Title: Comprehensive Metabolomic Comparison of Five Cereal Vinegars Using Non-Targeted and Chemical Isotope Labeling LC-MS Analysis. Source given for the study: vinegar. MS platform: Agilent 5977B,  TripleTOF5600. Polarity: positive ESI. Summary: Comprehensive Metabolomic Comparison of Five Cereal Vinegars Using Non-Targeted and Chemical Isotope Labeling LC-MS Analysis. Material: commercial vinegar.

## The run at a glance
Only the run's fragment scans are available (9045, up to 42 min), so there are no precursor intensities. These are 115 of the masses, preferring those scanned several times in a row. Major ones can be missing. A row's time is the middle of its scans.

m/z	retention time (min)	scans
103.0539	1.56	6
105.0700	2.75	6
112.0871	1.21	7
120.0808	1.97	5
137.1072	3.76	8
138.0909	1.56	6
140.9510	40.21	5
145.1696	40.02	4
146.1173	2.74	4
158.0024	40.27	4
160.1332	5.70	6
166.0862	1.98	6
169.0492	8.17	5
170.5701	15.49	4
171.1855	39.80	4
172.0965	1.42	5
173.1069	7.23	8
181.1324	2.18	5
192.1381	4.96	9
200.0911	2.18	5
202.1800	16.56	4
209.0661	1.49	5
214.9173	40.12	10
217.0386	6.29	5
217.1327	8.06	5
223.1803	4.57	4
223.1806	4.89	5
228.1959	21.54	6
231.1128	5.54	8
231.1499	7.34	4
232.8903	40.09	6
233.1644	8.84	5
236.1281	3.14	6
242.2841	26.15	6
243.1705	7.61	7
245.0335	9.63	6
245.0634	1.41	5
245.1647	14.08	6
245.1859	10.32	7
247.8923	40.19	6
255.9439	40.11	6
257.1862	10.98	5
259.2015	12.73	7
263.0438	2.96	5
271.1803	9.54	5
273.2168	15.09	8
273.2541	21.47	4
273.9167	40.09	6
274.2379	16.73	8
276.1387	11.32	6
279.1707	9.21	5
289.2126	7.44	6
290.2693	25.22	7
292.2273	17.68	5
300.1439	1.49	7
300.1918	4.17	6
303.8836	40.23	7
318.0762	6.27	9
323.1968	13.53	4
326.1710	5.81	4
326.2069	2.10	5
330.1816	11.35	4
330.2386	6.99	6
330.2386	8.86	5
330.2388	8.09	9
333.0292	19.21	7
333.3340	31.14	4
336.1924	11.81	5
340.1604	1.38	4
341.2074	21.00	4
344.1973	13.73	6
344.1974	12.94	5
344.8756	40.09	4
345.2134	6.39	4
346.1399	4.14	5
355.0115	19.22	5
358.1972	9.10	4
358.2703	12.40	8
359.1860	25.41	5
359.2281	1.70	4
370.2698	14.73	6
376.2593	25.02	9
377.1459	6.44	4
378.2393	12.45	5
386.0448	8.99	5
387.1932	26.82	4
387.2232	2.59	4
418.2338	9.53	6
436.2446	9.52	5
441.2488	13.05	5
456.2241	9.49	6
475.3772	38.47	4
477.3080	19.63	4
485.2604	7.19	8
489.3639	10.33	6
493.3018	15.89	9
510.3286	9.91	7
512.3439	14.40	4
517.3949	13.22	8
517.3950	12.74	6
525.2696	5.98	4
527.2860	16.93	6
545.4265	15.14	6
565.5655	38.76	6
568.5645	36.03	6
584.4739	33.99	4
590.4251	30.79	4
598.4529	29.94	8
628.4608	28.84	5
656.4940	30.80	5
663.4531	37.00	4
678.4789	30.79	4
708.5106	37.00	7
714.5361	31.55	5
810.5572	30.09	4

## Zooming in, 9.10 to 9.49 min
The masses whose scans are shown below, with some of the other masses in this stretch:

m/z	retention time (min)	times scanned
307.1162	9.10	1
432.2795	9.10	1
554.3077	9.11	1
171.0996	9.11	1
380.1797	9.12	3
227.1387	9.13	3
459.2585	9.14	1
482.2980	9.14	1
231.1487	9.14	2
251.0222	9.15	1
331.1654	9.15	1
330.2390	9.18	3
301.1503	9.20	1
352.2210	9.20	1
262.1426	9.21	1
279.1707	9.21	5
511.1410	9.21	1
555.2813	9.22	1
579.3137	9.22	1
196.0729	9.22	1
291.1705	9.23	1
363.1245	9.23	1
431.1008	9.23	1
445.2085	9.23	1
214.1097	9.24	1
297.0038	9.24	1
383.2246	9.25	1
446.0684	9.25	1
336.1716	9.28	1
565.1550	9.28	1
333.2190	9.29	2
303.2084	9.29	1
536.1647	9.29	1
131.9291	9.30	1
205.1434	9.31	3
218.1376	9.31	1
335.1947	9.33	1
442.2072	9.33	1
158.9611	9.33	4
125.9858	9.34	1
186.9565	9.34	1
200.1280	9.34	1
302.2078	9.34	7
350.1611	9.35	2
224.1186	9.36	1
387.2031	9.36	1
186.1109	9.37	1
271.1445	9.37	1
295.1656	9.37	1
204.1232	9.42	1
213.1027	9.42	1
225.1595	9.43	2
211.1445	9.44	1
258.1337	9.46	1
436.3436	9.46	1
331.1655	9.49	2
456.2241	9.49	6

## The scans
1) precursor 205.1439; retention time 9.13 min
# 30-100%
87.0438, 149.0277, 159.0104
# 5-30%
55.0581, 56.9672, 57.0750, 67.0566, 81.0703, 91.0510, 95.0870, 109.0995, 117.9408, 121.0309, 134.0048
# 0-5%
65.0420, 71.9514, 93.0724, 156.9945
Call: Tentative composition C10H21O4+. This scan alone may not settle the call. Much of the strong signal is not assigned to this ion.

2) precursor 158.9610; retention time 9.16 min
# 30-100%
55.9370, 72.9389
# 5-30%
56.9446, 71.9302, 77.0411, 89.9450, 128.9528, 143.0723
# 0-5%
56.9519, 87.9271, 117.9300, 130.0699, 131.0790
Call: Likely inorganic or metal-containing ion. (p = 0.80)

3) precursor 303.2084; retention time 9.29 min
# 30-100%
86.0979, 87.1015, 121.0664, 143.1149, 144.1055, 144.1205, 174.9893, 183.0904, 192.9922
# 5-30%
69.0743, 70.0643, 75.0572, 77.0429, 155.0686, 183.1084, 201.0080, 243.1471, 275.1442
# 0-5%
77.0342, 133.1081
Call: Tentative composition C14H28N3O4+. What was isolated is the M+1 isotope of that ion.

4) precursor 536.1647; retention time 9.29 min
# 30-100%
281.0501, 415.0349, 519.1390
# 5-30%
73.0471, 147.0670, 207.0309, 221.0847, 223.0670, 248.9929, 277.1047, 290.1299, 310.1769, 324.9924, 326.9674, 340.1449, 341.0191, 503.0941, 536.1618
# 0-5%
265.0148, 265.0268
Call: Likely siloxane background ion. (p = 0.95)

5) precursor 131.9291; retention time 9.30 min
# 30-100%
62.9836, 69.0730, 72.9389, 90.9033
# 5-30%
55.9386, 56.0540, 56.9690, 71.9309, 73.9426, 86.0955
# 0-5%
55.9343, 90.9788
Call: Likely inorganic or metal-containing ion. (p = 0.80)

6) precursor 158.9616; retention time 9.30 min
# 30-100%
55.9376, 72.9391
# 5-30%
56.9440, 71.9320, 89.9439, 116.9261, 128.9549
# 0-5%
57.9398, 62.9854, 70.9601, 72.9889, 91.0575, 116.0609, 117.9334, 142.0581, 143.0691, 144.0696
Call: Likely salt cluster ion. (p = 0.80)

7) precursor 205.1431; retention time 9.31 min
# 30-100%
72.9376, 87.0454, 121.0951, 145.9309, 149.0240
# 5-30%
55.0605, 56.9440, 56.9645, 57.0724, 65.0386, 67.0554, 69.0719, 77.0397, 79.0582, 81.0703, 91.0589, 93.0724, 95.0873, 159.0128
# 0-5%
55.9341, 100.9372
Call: Likely formula C10H20O4 ([M+H]+, ion C10H21O4+). Much of the strong signal is not assigned to this ion.

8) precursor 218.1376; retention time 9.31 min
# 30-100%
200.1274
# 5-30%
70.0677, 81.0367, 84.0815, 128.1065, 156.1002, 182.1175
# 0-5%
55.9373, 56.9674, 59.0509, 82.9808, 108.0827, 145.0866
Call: The ion is C10H20NO4+. (p = 1.00).
Assigned peaks:
  84.0815: C5H10N+ loss of C5H10O4
  128.1065: C7H14NO+ loss of C3H6O3
  182.1175: C10H16NO2+ loss of 2 H2O
  200.1274: C10H18NO3+ loss of H2O

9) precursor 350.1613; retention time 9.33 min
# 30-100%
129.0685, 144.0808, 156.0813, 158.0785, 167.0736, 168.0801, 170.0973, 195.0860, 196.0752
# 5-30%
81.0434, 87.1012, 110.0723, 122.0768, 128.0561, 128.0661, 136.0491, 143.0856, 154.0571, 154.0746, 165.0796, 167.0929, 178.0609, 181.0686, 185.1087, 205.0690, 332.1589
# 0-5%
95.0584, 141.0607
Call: Precursor loses C6H12O6 to 170.0973. Low-mass fragments fit 170.0973 C12H12N+, 156.0813 C11H10N+, 144.0808 C10H10N+, 143.0856 C11H11+.

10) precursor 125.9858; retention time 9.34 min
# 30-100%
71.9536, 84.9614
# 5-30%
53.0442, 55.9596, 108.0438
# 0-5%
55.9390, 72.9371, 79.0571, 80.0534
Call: Likely inorganic or metal-containing ion. (p = 0.80)

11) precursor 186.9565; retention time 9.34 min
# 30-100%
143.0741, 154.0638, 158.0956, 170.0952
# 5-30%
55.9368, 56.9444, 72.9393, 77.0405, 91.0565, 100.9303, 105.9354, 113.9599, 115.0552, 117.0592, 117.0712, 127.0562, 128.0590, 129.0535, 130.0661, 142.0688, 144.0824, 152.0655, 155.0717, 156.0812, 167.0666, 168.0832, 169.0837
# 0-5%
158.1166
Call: No annotation.

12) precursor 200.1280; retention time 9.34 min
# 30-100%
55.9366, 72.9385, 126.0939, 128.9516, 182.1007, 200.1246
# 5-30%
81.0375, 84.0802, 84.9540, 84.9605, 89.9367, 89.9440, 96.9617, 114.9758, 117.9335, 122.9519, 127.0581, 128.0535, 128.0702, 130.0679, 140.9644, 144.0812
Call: Tentative composition C10H18NO3+. Much of the strong signal is not assigned to this ion.

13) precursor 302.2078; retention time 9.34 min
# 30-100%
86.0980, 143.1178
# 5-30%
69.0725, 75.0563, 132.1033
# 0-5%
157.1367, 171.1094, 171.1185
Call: Tentative composition C14H28N3O4+. The call may need more than this one scan. (p = 0.74).
Candidates for C14H27N3O4 [M+H]+, with the chance of each:
  Ala-Leu-Val, CC(C)CC(NC(=O)C(C)N)C(=O)NC(C(=O)O)C(C)C (0.11)
  Ala-Ile-Val, CCC(C)C(NC(=O)C(C)N)C(=O)NC(C(=O)O)C(C)C (0.06)
  something else (0.83)
Assigned peaks:
  75.0563: C2H7N2O+
  143.1178: C7H15N2O+ loss of C7H13NO3

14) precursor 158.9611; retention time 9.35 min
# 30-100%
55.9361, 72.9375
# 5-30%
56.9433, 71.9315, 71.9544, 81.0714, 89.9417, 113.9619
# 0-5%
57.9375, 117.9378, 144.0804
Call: Likely inorganic or metal-containing ion. (p = 0.80)

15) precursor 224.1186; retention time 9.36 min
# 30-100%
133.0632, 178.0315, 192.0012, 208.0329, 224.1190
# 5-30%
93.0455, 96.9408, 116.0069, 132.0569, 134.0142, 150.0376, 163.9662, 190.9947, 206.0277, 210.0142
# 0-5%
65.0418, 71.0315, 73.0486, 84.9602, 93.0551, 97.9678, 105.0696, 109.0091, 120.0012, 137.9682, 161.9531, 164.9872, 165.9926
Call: Tentative composition C14H14N3+.

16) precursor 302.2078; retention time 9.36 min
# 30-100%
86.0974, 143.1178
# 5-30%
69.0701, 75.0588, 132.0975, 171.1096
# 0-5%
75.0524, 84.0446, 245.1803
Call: Likely formula C14H27N3O4 ([M+H]+, ion C14H28N3O4+). (p = 0.98).
Candidates for C14H27N3O4 [M+H]+, with the chance of each:
  Gly-Ile-Ile, CCC(C)C(NC(=O)C(NC(=O)CN)C(C)CC)C(=O)O (0.17)
  Gly-Leu-Ile, CCC(C)C(NC(=O)C(CC(C)C)NC(=O)CN)C(=O)O (0.05)
  Gly-Ile-Leu, CCC(C)C(NC(=O)CN)C(=O)NC(CC(C)C)C(=O)O (0.04)
  something else (0.74)
Assigned peaks:
  69.0701: C5H9+
  86.0974: C5H12N+
  143.1178: C7H15N2O+ loss of C7H13NO3

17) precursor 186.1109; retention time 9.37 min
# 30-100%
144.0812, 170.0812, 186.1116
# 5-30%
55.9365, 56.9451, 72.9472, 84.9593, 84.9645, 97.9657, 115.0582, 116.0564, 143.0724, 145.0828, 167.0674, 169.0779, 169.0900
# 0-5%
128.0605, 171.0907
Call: Tentative composition C12H13N2+. What was isolated is the M+1 isotope of that ion.

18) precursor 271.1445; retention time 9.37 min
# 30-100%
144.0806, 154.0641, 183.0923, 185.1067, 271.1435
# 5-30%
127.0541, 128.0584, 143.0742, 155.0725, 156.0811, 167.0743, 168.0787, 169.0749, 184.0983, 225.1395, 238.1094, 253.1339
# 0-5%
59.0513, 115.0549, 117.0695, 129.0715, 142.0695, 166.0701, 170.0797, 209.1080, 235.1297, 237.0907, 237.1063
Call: Likely formula C16H18N2O2 ([M+H]+, ion C16H19N2O2+). (p = 0.90).
Assigned peaks:
  115.0549: C9H7+ loss of C7H12N2O2
  117.0695: C9H9+ loss of C7H10N2O2
  127.0541: C10H7+ loss of C6H12N2O2
  143.0742: C10H9N+•
  144.0806: C10H10N+ loss of C6H9NO2
  155.0725: C11H9N+•
  156.0811: C11H10N+ loss of C5H9NO2
  167.0743: C12H9N+•
  183.0923: C12H11N2+ loss of C4H8O2
  185.1067: C12H13N2+ loss of C4H6O2
  209.1080: C14H13N2+ loss of C2H6O2
  225.1395: C15H17N2+ loss of CH2O2
  238.1094: C15H14N2O+•
  253.1339: C16H17N2O+ loss of H2O
  271.1435: C16H19N2O2+ (precursor)

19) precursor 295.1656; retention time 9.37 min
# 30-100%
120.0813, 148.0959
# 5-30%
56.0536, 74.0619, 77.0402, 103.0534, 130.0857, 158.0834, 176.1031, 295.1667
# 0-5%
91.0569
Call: Likely formula C15H22N2O4 ([M+H]+, ion C15H23N2O4+). (p = 0.99).
Candidates for C15H22N2O4 [M+H]+, with the chance of each:
  CCOC(=O)C(NC(=O)C(N)Cc1ccccc1)C(C)O (in silico) (0.21)
  CC1OC(CO)C(NC(=O)C(N)Cc2ccccc2)C1O (0.05)
  something else (0.74)
Assigned peaks:
  103.0534: C8H7+ loss of C7H16N2O4
  120.0813: C8H10N+ loss of C7H13NO4
  130.0857: C6H12NO2+ loss of C9H11NO2
  148.0959: C6H14NO3+ loss of C9H9NO
  158.0834: C10H10N2+•
  295.1667: C15H23N2O4+ (precursor)

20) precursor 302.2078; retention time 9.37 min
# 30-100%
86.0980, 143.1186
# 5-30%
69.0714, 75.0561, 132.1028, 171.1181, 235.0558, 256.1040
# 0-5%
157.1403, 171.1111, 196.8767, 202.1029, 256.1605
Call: Tentative composition C14H28N3O4+. The call may need more than this one scan. (p = 0.69).
Candidates for C14H27N3O4 [M+H]+, with the chance of each:
  Ala-Leu-Val, CC(C)CC(NC(=O)C(C)N)C(=O)NC(C(=O)O)C(C)C (0.11)
  Ala-Ile-Val, CCC(C)C(NC(=O)C(C)N)C(=O)NC(C(=O)O)C(C)C (0.06)
  something else (0.83)
Assigned peaks:
  75.0561: C2H7N2O+
  132.1028: C6H14NO2+ loss of C8H14N2O2
  143.1186: C7H15N2O+ loss of C7H13NO3
  171.1181: C13H15+

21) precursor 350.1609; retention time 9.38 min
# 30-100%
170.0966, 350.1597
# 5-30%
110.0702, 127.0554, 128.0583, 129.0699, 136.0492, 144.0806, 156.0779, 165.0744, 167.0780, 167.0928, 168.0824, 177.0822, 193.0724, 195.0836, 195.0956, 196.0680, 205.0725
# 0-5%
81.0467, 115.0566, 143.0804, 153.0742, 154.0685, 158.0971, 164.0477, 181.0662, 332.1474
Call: Precursor loses C6H12O6 to 170.0966. Low-mass fragments fit 170.0966 C12H12N+, 158.0971 C11H12N+, 144.0806 C10H10N+, 129.0699 C10H9+, 127.0554 C10H7+.

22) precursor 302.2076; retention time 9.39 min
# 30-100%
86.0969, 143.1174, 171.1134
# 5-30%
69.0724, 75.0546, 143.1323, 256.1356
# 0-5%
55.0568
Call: Likely formula C14H27N3O4 ([M+H]+, ion C14H28N3O4+). (p = 0.96).
Candidates for C14H27N3O4 [M+H]+, with the chance of each:
  Gly-Ile-Ile, CCC(C)C(NC(=O)C(NC(=O)CN)C(C)CC)C(=O)O (0.17)
  Gly-Leu-Ile, CCC(C)C(NC(=O)C(CC(C)C)NC(=O)CN)C(=O)O (0.05)
  Gly-Ile-Leu, CCC(C)C(NC(=O)CN)C(=O)NC(CC(C)C)C(=O)O (0.04)
  something else (0.74)
Assigned peaks:
  75.0546: C2H7N2O+
  86.0969: C5H12N+
  143.1174: C7H15N2O+ loss of C7H13NO3
  171.1134: C8H15N2O2+ loss of C6H13NO2

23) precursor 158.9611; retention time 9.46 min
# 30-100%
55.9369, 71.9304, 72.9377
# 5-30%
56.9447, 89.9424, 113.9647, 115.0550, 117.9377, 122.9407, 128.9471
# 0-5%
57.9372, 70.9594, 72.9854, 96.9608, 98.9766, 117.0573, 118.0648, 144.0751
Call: Likely inorganic or metal-containing ion. (p = 0.80)

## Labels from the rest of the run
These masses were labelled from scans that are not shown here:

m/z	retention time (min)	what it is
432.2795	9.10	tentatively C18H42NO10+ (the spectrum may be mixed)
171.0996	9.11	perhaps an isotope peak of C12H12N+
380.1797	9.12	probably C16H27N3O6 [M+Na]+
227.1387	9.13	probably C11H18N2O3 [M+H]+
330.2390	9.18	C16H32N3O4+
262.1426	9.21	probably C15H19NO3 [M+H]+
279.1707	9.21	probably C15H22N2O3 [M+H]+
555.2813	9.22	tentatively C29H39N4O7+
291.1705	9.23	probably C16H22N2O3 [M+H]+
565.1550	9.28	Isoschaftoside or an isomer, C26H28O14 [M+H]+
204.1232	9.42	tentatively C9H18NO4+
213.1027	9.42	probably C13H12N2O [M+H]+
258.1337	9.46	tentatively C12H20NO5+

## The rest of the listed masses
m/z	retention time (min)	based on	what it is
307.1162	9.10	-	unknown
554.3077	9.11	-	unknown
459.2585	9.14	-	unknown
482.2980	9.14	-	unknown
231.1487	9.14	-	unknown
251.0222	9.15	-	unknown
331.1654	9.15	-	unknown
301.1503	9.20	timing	probably [M+Na]+ of the molecule that gives 279.1707 (C15H22N2O3)
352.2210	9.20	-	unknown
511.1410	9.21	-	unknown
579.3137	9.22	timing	probably [2M+Na]+ of the molecule that gives 279.1707 (C15H22N2O3)
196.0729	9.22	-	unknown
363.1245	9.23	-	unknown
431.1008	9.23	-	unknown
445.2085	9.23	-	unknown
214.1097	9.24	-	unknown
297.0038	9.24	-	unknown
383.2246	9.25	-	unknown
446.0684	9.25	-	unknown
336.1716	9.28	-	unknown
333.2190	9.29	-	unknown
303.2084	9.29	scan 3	perhaps an isotope peak of C14H28N3O4+
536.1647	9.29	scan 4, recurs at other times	probably a siloxane background ion (perhaps background, or a peak's tail)
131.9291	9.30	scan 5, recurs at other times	probably an inorganic or metal-containing ion (perhaps background, or a peak's tail)
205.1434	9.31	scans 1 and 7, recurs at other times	probably C10H20O4 [M+H]+ (the spectrum may be mixed) (perhaps background, or a peak's tail)
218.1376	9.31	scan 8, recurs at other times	C10H20NO4+ (perhaps background, or a peak's tail)
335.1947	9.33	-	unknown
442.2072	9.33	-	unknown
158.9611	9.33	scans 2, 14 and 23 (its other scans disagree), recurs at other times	probably an inorganic or metal-containing ion (perhaps background, or a peak's tail)
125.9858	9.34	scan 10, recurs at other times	probably an inorganic or metal-containing ion (perhaps background, or a peak's tail)
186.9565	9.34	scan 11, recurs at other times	unknown (perhaps background, or a peak's tail)
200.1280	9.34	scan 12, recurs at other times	tentatively C10H18NO3+ (the spectrum may be mixed) (perhaps background, or a peak's tail)
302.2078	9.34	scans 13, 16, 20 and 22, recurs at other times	probably C14H27N3O4 [M+H]+ (perhaps background, or a peak's tail)
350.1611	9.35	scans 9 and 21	unknown
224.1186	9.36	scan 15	tentatively C14H14N3+
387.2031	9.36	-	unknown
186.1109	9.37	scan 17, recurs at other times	perhaps an isotope peak of C12H13N2+ (perhaps background, or a peak's tail)
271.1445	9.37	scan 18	probably C16H18N2O2 [M+H]+
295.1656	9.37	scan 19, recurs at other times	probably C15H22N2O4 [M+H]+ (perhaps background, or a peak's tail)
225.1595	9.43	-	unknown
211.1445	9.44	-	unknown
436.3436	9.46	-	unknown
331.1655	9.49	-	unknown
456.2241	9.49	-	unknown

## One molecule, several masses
- At 9.21 min, 3 masses probably come from one molecule, C15H22N2O3: 279.1707 [M+H]+, 301.1503 [M+Na]+ and 579.3137 [2M+Na]+.